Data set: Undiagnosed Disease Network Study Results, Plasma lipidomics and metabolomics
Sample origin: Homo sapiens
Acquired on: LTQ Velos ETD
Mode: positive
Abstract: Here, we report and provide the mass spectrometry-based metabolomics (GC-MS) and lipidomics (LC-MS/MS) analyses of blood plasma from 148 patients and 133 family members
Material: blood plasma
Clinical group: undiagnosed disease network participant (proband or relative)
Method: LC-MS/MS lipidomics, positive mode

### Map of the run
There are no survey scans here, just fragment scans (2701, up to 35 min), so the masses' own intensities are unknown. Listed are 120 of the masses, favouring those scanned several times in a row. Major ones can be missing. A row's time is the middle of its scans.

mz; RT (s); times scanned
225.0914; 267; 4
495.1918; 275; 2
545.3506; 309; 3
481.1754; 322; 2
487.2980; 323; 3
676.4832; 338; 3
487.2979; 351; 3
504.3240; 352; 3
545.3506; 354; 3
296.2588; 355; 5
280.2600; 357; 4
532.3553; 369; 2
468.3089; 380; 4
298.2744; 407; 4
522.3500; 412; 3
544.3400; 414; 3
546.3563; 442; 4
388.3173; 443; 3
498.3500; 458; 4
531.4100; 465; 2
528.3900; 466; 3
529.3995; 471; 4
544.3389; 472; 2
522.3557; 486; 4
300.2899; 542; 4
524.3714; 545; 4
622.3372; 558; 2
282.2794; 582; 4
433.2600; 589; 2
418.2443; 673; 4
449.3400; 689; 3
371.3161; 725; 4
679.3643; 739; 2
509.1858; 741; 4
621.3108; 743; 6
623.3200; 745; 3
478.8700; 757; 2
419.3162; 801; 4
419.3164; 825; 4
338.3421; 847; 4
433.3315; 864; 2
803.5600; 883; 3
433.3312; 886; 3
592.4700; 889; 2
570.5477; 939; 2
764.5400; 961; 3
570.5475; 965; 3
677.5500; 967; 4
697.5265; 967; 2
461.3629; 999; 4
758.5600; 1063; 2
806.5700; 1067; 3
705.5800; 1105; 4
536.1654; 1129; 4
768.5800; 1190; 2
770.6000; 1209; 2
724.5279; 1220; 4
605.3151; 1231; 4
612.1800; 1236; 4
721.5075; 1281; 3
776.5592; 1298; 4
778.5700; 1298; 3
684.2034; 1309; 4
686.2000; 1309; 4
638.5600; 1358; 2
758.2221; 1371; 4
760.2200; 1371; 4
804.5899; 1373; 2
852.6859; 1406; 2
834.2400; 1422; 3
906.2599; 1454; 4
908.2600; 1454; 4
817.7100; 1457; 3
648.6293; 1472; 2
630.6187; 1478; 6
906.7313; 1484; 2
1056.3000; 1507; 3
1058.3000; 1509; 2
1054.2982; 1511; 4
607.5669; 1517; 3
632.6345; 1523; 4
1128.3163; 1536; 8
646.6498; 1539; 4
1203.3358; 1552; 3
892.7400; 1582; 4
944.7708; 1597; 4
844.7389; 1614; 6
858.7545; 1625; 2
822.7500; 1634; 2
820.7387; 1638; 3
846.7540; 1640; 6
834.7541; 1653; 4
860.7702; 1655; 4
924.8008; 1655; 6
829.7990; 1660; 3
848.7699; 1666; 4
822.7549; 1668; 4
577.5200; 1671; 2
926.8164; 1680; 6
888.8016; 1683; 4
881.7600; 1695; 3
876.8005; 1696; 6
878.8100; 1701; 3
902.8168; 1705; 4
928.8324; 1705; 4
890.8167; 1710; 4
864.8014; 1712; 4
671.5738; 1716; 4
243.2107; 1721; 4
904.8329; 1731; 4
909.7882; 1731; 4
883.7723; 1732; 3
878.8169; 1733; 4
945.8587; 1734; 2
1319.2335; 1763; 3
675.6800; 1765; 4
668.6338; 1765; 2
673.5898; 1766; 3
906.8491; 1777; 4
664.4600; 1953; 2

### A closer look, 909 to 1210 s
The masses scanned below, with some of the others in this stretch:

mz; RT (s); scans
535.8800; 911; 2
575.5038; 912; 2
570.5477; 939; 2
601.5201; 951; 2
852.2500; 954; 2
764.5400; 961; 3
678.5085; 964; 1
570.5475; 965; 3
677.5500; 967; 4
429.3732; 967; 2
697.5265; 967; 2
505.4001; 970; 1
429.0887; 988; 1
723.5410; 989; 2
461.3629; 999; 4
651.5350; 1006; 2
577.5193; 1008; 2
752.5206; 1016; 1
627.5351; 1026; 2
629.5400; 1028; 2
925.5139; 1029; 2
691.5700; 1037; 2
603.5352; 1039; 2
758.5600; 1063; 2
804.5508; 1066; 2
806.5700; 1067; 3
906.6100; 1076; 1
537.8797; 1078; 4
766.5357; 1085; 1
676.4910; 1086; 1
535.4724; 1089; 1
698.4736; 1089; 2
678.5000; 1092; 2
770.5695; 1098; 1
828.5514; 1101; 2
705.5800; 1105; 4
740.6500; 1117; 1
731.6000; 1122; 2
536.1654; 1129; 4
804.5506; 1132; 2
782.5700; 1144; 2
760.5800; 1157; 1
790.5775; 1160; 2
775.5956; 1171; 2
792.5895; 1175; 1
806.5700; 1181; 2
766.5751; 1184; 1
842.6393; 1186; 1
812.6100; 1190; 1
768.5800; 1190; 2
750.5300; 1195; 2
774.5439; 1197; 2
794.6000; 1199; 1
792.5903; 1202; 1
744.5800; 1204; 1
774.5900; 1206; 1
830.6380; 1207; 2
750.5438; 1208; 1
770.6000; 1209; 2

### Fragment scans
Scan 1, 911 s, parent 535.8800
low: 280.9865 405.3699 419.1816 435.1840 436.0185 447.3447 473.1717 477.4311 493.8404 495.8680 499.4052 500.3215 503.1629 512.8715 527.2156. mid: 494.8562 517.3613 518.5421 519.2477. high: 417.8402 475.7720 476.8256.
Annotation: Likely inorganic or metal-containing ion. A better scan would help confirm this.

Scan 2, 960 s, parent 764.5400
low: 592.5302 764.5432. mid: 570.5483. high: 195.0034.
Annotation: Ion formula probably C40H79NO10P+. A better scan would help confirm this.

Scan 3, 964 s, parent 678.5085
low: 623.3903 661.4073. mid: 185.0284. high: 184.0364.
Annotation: Tentatively the lipid PC 28:0 (C36H72NO8P, [M+H]+). A better scan would help confirm this.
Assigned peaks: 184.0364 C4H11NO5P+

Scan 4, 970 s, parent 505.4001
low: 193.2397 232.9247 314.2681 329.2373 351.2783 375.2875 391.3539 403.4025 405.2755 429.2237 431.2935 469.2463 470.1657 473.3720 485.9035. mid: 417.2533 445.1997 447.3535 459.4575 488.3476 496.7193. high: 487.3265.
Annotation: The ion is C30H53N2O4+. A better scan would help confirm this.

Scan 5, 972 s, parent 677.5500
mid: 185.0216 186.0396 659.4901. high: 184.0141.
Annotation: Ion formula probably C37H76N2O6P+. The selected precursor is its M+2 isotope peak.

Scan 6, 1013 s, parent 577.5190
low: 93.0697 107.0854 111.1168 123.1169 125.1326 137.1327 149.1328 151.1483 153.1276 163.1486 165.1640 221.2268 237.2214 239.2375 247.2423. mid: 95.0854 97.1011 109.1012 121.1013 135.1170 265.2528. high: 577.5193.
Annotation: The ion is C37H69O4+. Likely class: Glycerolipids.
Assigned peaks: 93.0697 C7H9+; 95.0854 C7H11+; 97.1011 C7H13+; 107.0854 C8H11+; 109.1012 C8H13+; 111.1168 C8H15+; 121.1013 C9H13+; 123.1169 C9H15+; 125.1326 C9H17+; 135.1170 C10H15+; 137.1327 C10H17+; 149.1328 C11H17+; 151.1483 C11H19+; 153.1276 C10H17O+; 163.1486 C12H19+; 165.1640 C12H21+; 221.2268 C16H29+; 237.2214 C16H29O+; 239.2375 C16H31O+; 247.2423 C18H31+; 265.2528 C18H33O+; 577.5193 precursor

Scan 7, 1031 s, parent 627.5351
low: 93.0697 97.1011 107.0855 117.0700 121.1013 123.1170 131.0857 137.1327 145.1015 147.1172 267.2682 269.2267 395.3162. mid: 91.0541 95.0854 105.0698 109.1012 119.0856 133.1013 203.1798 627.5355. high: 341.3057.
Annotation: The ion is C41H71O4+. Likely class: Glycerolipids.
Assigned peaks: 91.0541 C7H7+; 93.0697 C7H9+; 95.0854 C7H11+; 97.1011 C7H13+; 105.0698 C8H9+; 107.0855 C8H11+; 109.1012 C8H13+; 117.0700 C9H9+; 119.0856 C9H11+; 121.1013 C9H13+; 123.1170 C9H15+; 131.0857 C10H11+; 133.1013 C10H13+; 137.1327 C10H17+; 145.1015 C11H13+; 147.1172 C11H15+; 203.1798 C15H23+; 267.2682 C18H35O+; 269.2267 C20H29+; 341.3057 C21H41O3+; 395.3162 C24H43O4+; 627.5355 precursor

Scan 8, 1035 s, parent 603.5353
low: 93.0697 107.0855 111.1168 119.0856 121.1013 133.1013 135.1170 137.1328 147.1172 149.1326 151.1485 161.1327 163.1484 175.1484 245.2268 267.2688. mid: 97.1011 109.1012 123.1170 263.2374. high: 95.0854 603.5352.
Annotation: Likely formula C39H72O5 ([M+H-H2O]+, ion C39H71O4+). Likely class: Glycerolipids.
Assigned peaks: 93.0697 C7H9+; 95.0854 C7H11+; 97.1011 C7H13+; 107.0855 C8H11+; 109.1012 C8H13+; 111.1168 C8H15+; 119.0856 C9H11+; 121.1013 C9H13+; 123.1170 C9H15+; 133.1013 C10H13+; 135.1170 C10H15+; 137.1328 C10H17+; 147.1172 C11H15+; 149.1326 C11H17+; 151.1485 C11H19+; 161.1327 C12H17+; 163.1484 C12H19+; 175.1484 C13H19+; 245.2268 C18H29+; 263.2374 C18H31O+; 267.2688 C18H35O+; 603.5352 precursor

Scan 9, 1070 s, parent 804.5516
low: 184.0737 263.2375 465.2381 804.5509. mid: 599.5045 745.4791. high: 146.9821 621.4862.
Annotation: Likely formula C44H80NO8P ([M+Na]+, ion C44H80NNaO8P+). Likely class: Glycerophospholipids.
Assigned peaks: 146.9821 C2H5NaO4P+; 465.2381 C23H39NaO6P+; 599.5045 C39H67O4+; 745.4791 C41H71NaO8P+; 804.5509 precursor

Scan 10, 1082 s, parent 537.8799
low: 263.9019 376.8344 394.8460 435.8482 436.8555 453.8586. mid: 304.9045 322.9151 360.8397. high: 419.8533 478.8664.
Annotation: Likely inorganic or metal-containing ion.

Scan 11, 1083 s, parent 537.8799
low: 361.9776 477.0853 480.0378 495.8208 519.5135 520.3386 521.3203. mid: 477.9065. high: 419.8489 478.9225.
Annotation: Likely inorganic or metal-containing ion.

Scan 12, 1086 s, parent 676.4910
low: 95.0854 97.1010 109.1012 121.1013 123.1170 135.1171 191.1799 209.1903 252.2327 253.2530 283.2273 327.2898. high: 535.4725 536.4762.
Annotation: phosphatidylethanolamine; PE 31:1; C36H70NO8P; [M+H]+.
Assigned peaks: 95.0854 C7H11+; 109.1012 C8H13+; 121.1013 C9H13+; 135.1171 C10H15+; 209.1903 C14H25O+; 252.2327 C16H30NO+; 253.2530 C17H33O+; 535.4725 C34H63O4+

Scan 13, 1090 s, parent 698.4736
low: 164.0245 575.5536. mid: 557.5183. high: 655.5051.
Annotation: Comes out with scan 12, and the two masses fit one molecule, C36H70NO8P, as [M+H]+ there and [M+Na]+ here. So this ion is probably C36H70NNaO8P+.

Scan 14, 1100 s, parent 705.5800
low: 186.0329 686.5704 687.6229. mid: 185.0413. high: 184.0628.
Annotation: Ion formula probably C40H82O7P+. A better scan would help confirm this. Some main peaks are unassigned, so the spectrum may be mixed.

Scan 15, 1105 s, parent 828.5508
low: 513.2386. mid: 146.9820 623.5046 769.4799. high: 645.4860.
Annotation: Likely formula C46H80NO8P ([M+Na]+, ion C46H80NNaO8P+). Likely class: Glycerophospholipids.
Assigned peaks: 146.9820 C2H5NaO4P+; 623.5046 C41H67O4+; 769.4799 C43H71NaO8P+

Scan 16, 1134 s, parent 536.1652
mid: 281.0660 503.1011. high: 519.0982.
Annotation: Likely siloxane background ion. A better scan would help confirm this.

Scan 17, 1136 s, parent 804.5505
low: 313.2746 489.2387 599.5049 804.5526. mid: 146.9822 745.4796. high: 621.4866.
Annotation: Likely formula C44H80NO8P ([M+Na]+, ion C44H80NNaO8P+). Likely class: Glycerophospholipids.
Assigned peaks: 146.9822 C2H5NaO4P+; 313.2746 C19H37O3+; 489.2387 C25H39NaO6P+; 599.5049 C39H67O4+; 745.4796 C41H71NaO8P+; 804.5526 precursor

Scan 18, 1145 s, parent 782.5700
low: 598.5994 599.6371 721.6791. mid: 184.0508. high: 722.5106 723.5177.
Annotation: Ion formula probably C44H81NO8P+. Likely class: Glycerophospholipids. A better scan would help confirm this.
Assigned peaks: 722.5106 C41H73NO7P+; 723.5177 C41H74NO7P+•

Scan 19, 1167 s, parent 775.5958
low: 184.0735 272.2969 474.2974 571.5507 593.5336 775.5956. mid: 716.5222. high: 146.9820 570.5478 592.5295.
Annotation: Ion formula probably C42H84N2O8P+. A better scan would help confirm this.
Assigned peaks: 474.2974 C24H45NO6P+; 570.5478 C35H72NO4+; 592.5295 C37H70NO4+; 716.5222 C39H75NO8P+; 775.5956 precursor

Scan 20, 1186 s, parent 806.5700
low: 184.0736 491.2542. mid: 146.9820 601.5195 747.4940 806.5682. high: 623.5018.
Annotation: Likely the lipid PC 36:3 (C44H82NO8P, [M+Na]+).
Assigned peaks: 146.9820 C2H5NaO4P+; 747.4940 C41H73NaO8P+; 806.5682 precursor

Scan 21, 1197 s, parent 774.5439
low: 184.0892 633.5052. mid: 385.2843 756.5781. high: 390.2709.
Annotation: Ion formula probably C45H77NO7P+. A better scan would help confirm this.

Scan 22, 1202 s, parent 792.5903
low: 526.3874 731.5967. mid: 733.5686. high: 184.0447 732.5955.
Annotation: Ion formula probably C46H83NO7P+.

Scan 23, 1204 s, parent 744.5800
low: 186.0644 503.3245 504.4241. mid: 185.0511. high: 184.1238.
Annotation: Ion formula probably C42H81NO7P+. The selected precursor is its M+2 isotope peak.

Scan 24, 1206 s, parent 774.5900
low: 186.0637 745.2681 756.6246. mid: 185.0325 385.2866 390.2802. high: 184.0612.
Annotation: Ion formula probably C46H80NO8+.
Assigned peaks: 184.0612 C8H10NO4+; 185.0325 C7H7NO5+•; 390.2802 C27H36NO+

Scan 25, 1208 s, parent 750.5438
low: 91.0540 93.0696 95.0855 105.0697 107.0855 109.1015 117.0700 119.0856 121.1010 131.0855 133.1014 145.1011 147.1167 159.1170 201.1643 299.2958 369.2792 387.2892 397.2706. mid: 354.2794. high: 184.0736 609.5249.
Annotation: The ion is C43H77NO7P+. Likely class: Glycerophospholipids.
Assigned peaks: 91.0540 C7H7+; 93.0696 C7H9+; 95.0855 C7H11+; 105.0697 C8H9+; 107.0855 C8H11+; 109.1015 C8H13+; 117.0700 C9H9+; 119.0856 C9H11+; 121.1010 C9H13+; 131.0855 C10H11+; 133.1014 C10H13+; 145.1011 C11H13+; 147.1167 C11H15+; 159.1170 C12H15+; 184.0736 C5H15NO4P+; 299.2958 C19H39O2+; 354.2794 C24H36NO+; 369.2792 C25H37O2+; 609.5249 C41H69O3+

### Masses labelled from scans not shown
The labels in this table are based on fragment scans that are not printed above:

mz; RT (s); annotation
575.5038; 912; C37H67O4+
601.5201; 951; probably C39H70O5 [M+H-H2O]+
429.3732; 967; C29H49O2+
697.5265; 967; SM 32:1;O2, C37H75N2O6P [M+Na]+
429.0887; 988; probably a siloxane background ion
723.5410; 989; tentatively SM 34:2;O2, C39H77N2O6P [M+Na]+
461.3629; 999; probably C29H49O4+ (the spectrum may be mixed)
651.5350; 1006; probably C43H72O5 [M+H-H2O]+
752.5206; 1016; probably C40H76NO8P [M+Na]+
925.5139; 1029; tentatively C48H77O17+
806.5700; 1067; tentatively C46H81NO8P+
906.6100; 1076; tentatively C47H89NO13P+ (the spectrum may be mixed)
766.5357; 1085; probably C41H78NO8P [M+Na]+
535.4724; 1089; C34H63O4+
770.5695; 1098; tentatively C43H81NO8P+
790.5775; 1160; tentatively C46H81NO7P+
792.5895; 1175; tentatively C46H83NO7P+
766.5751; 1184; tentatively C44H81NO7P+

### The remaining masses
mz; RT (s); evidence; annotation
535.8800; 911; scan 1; probably an inorganic or metal-containing ion
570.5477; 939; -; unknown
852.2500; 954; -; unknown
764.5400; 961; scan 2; tentatively C40H79NO10P+
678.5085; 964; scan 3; tentatively PC 28:0, C36H72NO8P [M+H]+
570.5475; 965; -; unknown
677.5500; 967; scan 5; perhaps an isotope peak of C37H76N2O6P+
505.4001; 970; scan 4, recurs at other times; probably C30H53N2O4+ (perhaps background, or a peak's tail)
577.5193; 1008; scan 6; C37H69O4+
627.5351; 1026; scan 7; C41H71O4+
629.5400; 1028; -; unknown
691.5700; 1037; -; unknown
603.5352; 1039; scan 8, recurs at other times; probably C39H72O5 [M+H-H2O]+ (perhaps background, or a peak's tail)
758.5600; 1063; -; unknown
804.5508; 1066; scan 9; probably C44H80NO8P [M+Na]+
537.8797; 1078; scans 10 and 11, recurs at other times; probably an inorganic or metal-containing ion (perhaps background, or a peak's tail)
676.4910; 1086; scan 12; PE 31:1, C36H70NO8P [M+H]+
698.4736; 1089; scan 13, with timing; probably [M+Na]+ of the molecule that gives 676.4910 (PE 31:1)
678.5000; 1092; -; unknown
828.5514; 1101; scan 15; probably C46H80NO8P [M+Na]+
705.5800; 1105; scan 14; tentatively C40H82O7P+ (the spectrum may be mixed)
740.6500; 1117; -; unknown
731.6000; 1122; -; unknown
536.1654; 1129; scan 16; probably a siloxane background ion
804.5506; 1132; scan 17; probably C44H80NO8P [M+Na]+
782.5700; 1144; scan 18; tentatively C44H81NO8P+
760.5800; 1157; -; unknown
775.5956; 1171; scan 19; tentatively C42H84N2O8P+
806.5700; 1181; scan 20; likely PC 36:3, C44H82NO8P [M+Na]+
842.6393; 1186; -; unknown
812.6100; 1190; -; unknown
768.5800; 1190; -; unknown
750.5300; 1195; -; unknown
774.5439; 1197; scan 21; tentatively C45H77NO7P+
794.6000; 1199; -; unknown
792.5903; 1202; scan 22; tentatively C46H83NO7P+
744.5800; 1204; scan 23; perhaps an isotope peak of C42H81NO7P+
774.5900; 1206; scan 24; tentatively C46H80NO8+
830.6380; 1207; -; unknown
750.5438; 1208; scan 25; C43H77NO7P+
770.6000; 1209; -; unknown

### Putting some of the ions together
- At 1086 s, 2 masses probably come from one molecule, PE 31:1 (C36H70NO8P): 676.4910 [M+H]+ and 698.4736 [M+Na]+.